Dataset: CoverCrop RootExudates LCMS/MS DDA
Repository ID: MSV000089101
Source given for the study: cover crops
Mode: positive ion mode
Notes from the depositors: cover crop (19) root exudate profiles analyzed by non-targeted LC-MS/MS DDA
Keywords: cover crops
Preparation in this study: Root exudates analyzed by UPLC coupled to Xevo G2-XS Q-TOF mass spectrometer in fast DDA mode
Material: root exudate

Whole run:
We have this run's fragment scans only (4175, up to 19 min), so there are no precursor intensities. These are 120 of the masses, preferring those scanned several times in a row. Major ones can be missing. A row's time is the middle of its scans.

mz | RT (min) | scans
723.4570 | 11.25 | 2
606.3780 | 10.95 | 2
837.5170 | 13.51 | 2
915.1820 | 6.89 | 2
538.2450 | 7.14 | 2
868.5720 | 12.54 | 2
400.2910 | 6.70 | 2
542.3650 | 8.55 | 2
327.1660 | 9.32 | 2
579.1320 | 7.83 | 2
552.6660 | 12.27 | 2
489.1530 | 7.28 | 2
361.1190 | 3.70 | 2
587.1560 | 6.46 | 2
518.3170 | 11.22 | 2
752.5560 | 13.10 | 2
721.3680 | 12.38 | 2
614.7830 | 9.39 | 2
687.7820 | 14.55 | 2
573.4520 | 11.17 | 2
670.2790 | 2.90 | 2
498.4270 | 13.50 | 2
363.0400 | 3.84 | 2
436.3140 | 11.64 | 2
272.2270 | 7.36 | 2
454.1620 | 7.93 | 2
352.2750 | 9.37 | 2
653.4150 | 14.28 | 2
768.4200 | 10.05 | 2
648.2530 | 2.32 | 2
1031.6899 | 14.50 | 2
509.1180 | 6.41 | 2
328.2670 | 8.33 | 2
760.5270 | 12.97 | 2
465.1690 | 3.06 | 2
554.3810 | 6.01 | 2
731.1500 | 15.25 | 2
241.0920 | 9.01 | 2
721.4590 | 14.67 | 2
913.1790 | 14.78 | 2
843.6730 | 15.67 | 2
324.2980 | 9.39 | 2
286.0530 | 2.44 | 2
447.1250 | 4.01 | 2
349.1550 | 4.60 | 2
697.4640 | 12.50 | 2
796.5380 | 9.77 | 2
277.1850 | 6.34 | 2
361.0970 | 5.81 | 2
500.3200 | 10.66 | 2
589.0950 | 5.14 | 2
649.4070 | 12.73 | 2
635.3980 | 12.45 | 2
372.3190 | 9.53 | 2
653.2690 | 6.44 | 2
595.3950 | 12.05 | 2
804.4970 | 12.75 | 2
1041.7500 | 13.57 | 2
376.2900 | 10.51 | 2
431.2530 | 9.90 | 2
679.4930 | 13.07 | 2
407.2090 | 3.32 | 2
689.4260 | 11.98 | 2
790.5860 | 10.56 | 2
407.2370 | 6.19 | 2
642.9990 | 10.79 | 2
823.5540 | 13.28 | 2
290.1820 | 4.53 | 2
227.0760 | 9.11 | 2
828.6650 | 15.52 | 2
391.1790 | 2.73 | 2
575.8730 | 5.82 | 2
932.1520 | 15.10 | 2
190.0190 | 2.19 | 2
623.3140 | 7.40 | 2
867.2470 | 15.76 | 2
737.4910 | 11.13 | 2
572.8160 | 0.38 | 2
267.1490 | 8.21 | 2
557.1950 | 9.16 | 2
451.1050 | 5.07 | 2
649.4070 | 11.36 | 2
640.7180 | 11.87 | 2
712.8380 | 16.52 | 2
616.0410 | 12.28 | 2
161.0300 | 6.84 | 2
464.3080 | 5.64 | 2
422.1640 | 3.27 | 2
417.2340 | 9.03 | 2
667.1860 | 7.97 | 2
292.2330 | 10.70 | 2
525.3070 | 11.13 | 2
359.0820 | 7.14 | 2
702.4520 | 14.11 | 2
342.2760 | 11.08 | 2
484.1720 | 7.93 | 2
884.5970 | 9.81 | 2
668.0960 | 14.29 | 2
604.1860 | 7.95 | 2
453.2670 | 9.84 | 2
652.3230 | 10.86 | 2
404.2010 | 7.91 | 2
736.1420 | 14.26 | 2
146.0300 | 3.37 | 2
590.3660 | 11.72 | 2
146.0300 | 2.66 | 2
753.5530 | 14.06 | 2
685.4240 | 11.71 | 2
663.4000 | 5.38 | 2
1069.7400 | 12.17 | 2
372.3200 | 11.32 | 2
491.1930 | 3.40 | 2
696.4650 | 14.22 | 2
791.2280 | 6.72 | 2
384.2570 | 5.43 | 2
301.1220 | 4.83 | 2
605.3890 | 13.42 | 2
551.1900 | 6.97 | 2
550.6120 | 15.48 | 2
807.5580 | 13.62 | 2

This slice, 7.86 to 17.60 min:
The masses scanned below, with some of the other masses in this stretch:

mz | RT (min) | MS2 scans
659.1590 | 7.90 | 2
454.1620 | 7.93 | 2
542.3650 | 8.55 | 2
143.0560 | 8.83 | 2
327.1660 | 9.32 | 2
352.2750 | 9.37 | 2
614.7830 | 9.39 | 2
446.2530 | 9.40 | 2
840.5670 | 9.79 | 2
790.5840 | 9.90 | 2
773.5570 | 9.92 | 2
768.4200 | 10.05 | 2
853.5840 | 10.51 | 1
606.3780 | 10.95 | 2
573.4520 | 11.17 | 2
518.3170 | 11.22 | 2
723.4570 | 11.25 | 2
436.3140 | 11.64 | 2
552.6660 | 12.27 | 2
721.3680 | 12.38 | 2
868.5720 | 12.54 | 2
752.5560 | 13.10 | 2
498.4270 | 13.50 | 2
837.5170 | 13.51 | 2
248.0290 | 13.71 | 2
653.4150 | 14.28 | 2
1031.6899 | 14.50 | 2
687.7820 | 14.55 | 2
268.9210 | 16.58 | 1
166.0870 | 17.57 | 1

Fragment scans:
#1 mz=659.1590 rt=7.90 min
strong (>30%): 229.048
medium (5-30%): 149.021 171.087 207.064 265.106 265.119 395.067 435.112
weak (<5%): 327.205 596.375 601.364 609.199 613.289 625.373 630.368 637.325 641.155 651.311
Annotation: Tentative composition C29H32NaO16+.
Peak formulas, by exact mass:
  395.067 = C10H19O16+
  265.119 = C16H18NaO2+
  149.021 = C6H6NaO3+

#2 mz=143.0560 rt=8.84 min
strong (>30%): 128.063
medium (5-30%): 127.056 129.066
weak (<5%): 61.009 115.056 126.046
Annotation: Tentative composition C4H7N4O2+. Some main peaks are unassigned, so the spectrum may be mixed.

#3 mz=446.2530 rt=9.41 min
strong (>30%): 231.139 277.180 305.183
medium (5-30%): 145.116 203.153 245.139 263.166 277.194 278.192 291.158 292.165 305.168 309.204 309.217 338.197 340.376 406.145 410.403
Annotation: Tentative composition C25H36NO6+.
Peak formulas, by exact mass:
  338.197 = C18H28NO5+
  309.204 = C18H29O4+
  291.158 = C17H23O4+
  278.192 = C20H24N+
  277.194 = C21H25+
  277.180 = C17H25O3+
  263.166 = C16H23O3+
  245.139 = C12H21O5+
  231.139 = C15H19O2+

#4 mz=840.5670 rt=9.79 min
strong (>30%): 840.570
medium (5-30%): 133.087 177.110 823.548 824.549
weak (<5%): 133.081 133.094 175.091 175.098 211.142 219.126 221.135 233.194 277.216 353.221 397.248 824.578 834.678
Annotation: [M+NH4]+ of C42H78O15; best candidate, uncertain: Triton X-100.14, CC(C)(C)CC(C)(C)c1ccc(OCCOCCOCCOCCOCCOCCOCCOCCOCCOCCOCCOCCOCCOCCO)cc1. A better scan would help confirm this.
Chance of each structure for C42H78O15 [M+NH4]+:
  Triton X-100.14, CC(C)(C)CC(C)(C)c1ccc(OCCOCCOCCOCCOCCOCCOCCOCCOCCOCCOCCOCCOCCOCCO)cc1 (0.55)
  CCCCCCCCc1ccc(OCCOCCOCCOCCOCCOCCOCCOCCOCCOCCOCCOCCOCCOCCO)cc1 (0.04)
  none of these (0.41)
Peak formulas, by exact mass:
  840.570 = C42H82NO15+ (precursor)
  823.548 = C42H79O15+ loss of NH3
  277.216 = C18H29O2+
  175.098 = C8H15O4+
  133.087 = C6H13O3+

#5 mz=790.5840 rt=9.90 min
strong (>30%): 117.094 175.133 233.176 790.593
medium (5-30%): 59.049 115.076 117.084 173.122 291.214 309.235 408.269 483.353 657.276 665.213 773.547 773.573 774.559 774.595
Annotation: Likely CC(O)COC(C)COC(C)COC(C)COC(C)COC(C)COC(C)COC(C)COC(C)COC(C)COC(C)COC(C)COC(C)CO (C39H80O14, [M+NH4]+).
Chance of each structure for C39H80O14 [M+NH4]+:
  CC(O)COC(C)COC(C)COC(C)COC(C)COC(C)COC(C)COC(C)COC(C)COC(C)COC(C)COC(C)COC(C)CO (0.72)
  none of these (0.28)
Peak formulas, by exact mass:
  790.593 = C39H84NO14+ (precursor)
  774.559 = C38H80NO14+ loss of CH4
  483.353 = C24H51O9+
  233.176 = C12H25O4+
  175.133 = C9H19O3+
  115.076 = C6H11O2+
  59.049 = C3H7O+

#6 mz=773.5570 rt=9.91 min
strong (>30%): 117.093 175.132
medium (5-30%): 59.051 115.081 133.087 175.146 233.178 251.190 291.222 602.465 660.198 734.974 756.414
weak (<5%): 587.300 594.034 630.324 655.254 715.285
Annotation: Elutes with scan 5, and the two masses fit one molecule, C39H80O14, as [M+NH4]+ there and [M+H]+ here. The ion is then C39H81O14+.

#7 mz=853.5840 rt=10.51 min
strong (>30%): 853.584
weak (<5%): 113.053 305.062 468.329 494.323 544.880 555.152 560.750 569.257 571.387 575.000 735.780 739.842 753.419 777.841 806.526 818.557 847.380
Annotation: Tentative composition C42H86NaO15+. Another ion of the same compound would help confirm this.

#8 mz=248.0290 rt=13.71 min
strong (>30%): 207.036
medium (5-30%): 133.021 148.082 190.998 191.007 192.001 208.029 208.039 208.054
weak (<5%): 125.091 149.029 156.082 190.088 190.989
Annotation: Reads as siloxane background ion.

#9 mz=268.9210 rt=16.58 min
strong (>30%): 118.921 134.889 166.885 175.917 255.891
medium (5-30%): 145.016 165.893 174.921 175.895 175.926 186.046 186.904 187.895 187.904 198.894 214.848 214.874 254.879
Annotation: Reads as inorganic or metal-containing ion.

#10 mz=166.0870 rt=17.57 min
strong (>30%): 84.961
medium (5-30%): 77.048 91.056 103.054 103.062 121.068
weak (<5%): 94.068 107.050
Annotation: Ion formula C9H12NO2+; adduct and structure open. Some main peaks are unassigned, so the spectrum may be mixed.

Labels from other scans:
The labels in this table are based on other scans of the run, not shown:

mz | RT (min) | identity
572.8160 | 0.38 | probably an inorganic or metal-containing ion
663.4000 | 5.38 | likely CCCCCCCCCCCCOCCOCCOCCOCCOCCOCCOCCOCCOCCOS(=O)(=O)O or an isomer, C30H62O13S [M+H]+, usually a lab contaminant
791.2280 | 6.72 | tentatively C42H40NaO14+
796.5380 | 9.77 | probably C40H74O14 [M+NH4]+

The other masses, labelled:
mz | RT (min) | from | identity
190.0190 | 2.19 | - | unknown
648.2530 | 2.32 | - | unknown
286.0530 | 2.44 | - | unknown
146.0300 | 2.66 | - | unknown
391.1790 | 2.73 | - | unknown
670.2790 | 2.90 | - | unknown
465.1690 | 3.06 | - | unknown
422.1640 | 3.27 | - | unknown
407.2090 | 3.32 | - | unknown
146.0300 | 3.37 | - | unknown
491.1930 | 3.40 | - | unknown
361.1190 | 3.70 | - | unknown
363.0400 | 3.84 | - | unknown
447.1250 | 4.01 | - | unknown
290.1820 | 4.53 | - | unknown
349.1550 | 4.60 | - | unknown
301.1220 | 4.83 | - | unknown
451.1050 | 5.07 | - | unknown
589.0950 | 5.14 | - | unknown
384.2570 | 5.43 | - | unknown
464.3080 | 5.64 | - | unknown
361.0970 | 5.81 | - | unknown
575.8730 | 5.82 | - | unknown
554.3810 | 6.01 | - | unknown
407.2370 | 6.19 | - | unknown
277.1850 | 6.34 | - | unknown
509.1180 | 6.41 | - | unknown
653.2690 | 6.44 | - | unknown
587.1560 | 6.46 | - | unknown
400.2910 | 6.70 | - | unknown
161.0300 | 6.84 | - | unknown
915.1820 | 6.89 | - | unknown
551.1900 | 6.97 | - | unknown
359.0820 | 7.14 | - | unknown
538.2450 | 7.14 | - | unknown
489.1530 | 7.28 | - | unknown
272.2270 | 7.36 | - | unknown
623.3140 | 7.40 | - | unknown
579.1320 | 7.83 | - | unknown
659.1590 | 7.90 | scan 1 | tentatively C29H32NaO16+
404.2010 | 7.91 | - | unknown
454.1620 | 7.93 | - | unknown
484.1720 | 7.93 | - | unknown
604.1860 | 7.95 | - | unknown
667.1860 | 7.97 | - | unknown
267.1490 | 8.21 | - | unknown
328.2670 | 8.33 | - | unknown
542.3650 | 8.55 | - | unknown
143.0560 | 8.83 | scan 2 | tentatively C4H7N4O2+ (the spectrum may be mixed)
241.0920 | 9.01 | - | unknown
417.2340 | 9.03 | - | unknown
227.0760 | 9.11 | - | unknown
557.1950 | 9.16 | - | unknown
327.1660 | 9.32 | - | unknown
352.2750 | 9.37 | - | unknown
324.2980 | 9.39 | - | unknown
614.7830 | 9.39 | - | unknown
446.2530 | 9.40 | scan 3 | tentatively C25H36NO6+
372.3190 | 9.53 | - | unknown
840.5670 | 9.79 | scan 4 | tentatively Triton X-100.14, C42H78O15 [M+NH4]+, usually a lab contaminant
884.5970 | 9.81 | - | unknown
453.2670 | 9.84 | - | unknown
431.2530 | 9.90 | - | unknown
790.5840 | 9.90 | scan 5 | likely CC(O)COC(C)COC(C)COC(C)COC(C)COC(C)COC(C)COC(C)COC(C)COC(C)COC(C)COC(C)COC(C)CO, C39H80O14 [M+NH4]+, usually a lab contaminant
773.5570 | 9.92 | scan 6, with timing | probably [M+H]+ of the molecule that gives 790.5840 (C39H80O14), usually a lab contaminant
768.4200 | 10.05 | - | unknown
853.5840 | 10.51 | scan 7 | tentatively C42H86NaO15+
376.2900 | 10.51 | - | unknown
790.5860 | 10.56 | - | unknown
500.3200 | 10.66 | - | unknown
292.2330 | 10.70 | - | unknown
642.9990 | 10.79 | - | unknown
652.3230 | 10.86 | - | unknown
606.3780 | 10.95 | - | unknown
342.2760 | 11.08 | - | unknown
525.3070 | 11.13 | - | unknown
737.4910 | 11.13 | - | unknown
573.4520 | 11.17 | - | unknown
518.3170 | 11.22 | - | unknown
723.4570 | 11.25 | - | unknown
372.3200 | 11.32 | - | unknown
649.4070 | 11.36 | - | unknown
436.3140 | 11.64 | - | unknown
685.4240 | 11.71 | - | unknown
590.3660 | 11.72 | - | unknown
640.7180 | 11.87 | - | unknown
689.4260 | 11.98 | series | likely a PEG-type polymer or detergent, one of a series 44.026 Da apart in neutral mass
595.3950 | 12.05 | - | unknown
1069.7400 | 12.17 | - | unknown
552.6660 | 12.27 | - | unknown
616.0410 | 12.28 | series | likely a PEG-type polymer or detergent, one of a series 44.026 Da apart in neutral mass
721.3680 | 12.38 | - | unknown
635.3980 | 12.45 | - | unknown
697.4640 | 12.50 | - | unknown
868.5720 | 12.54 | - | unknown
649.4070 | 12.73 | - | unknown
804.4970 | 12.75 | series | likely a PEG-type polymer or detergent, one of a series 44.026 Da apart in neutral mass
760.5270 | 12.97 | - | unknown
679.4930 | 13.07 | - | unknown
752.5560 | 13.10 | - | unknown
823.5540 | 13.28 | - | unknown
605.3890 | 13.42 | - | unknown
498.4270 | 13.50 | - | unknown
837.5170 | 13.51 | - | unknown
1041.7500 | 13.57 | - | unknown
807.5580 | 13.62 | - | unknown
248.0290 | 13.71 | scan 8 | probably a siloxane background ion
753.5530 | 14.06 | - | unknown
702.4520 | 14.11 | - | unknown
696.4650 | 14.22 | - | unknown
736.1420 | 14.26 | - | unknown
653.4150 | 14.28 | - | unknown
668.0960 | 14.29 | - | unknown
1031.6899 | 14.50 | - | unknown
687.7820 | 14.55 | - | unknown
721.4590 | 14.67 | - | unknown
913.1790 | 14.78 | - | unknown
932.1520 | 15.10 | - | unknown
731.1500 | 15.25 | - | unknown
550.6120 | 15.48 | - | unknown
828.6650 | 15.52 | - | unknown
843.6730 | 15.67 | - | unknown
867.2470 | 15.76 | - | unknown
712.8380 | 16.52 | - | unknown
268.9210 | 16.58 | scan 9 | probably an inorganic or metal-containing ion
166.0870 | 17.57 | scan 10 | probably C9H12NO2+ (the spectrum may be mixed)

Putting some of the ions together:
- At 9.90 min, 2 masses probably come from one molecule, likely CC(O)COC(C)COC(C)COC(C)COC(C)COC(C)COC(C)COC(C)COC(C)COC(C)COC(C)COC(C)COC(C)CO (C39H80O14), usually a lab contaminant: 790.5840 [M+NH4]+ and 773.5570 [M+H]+.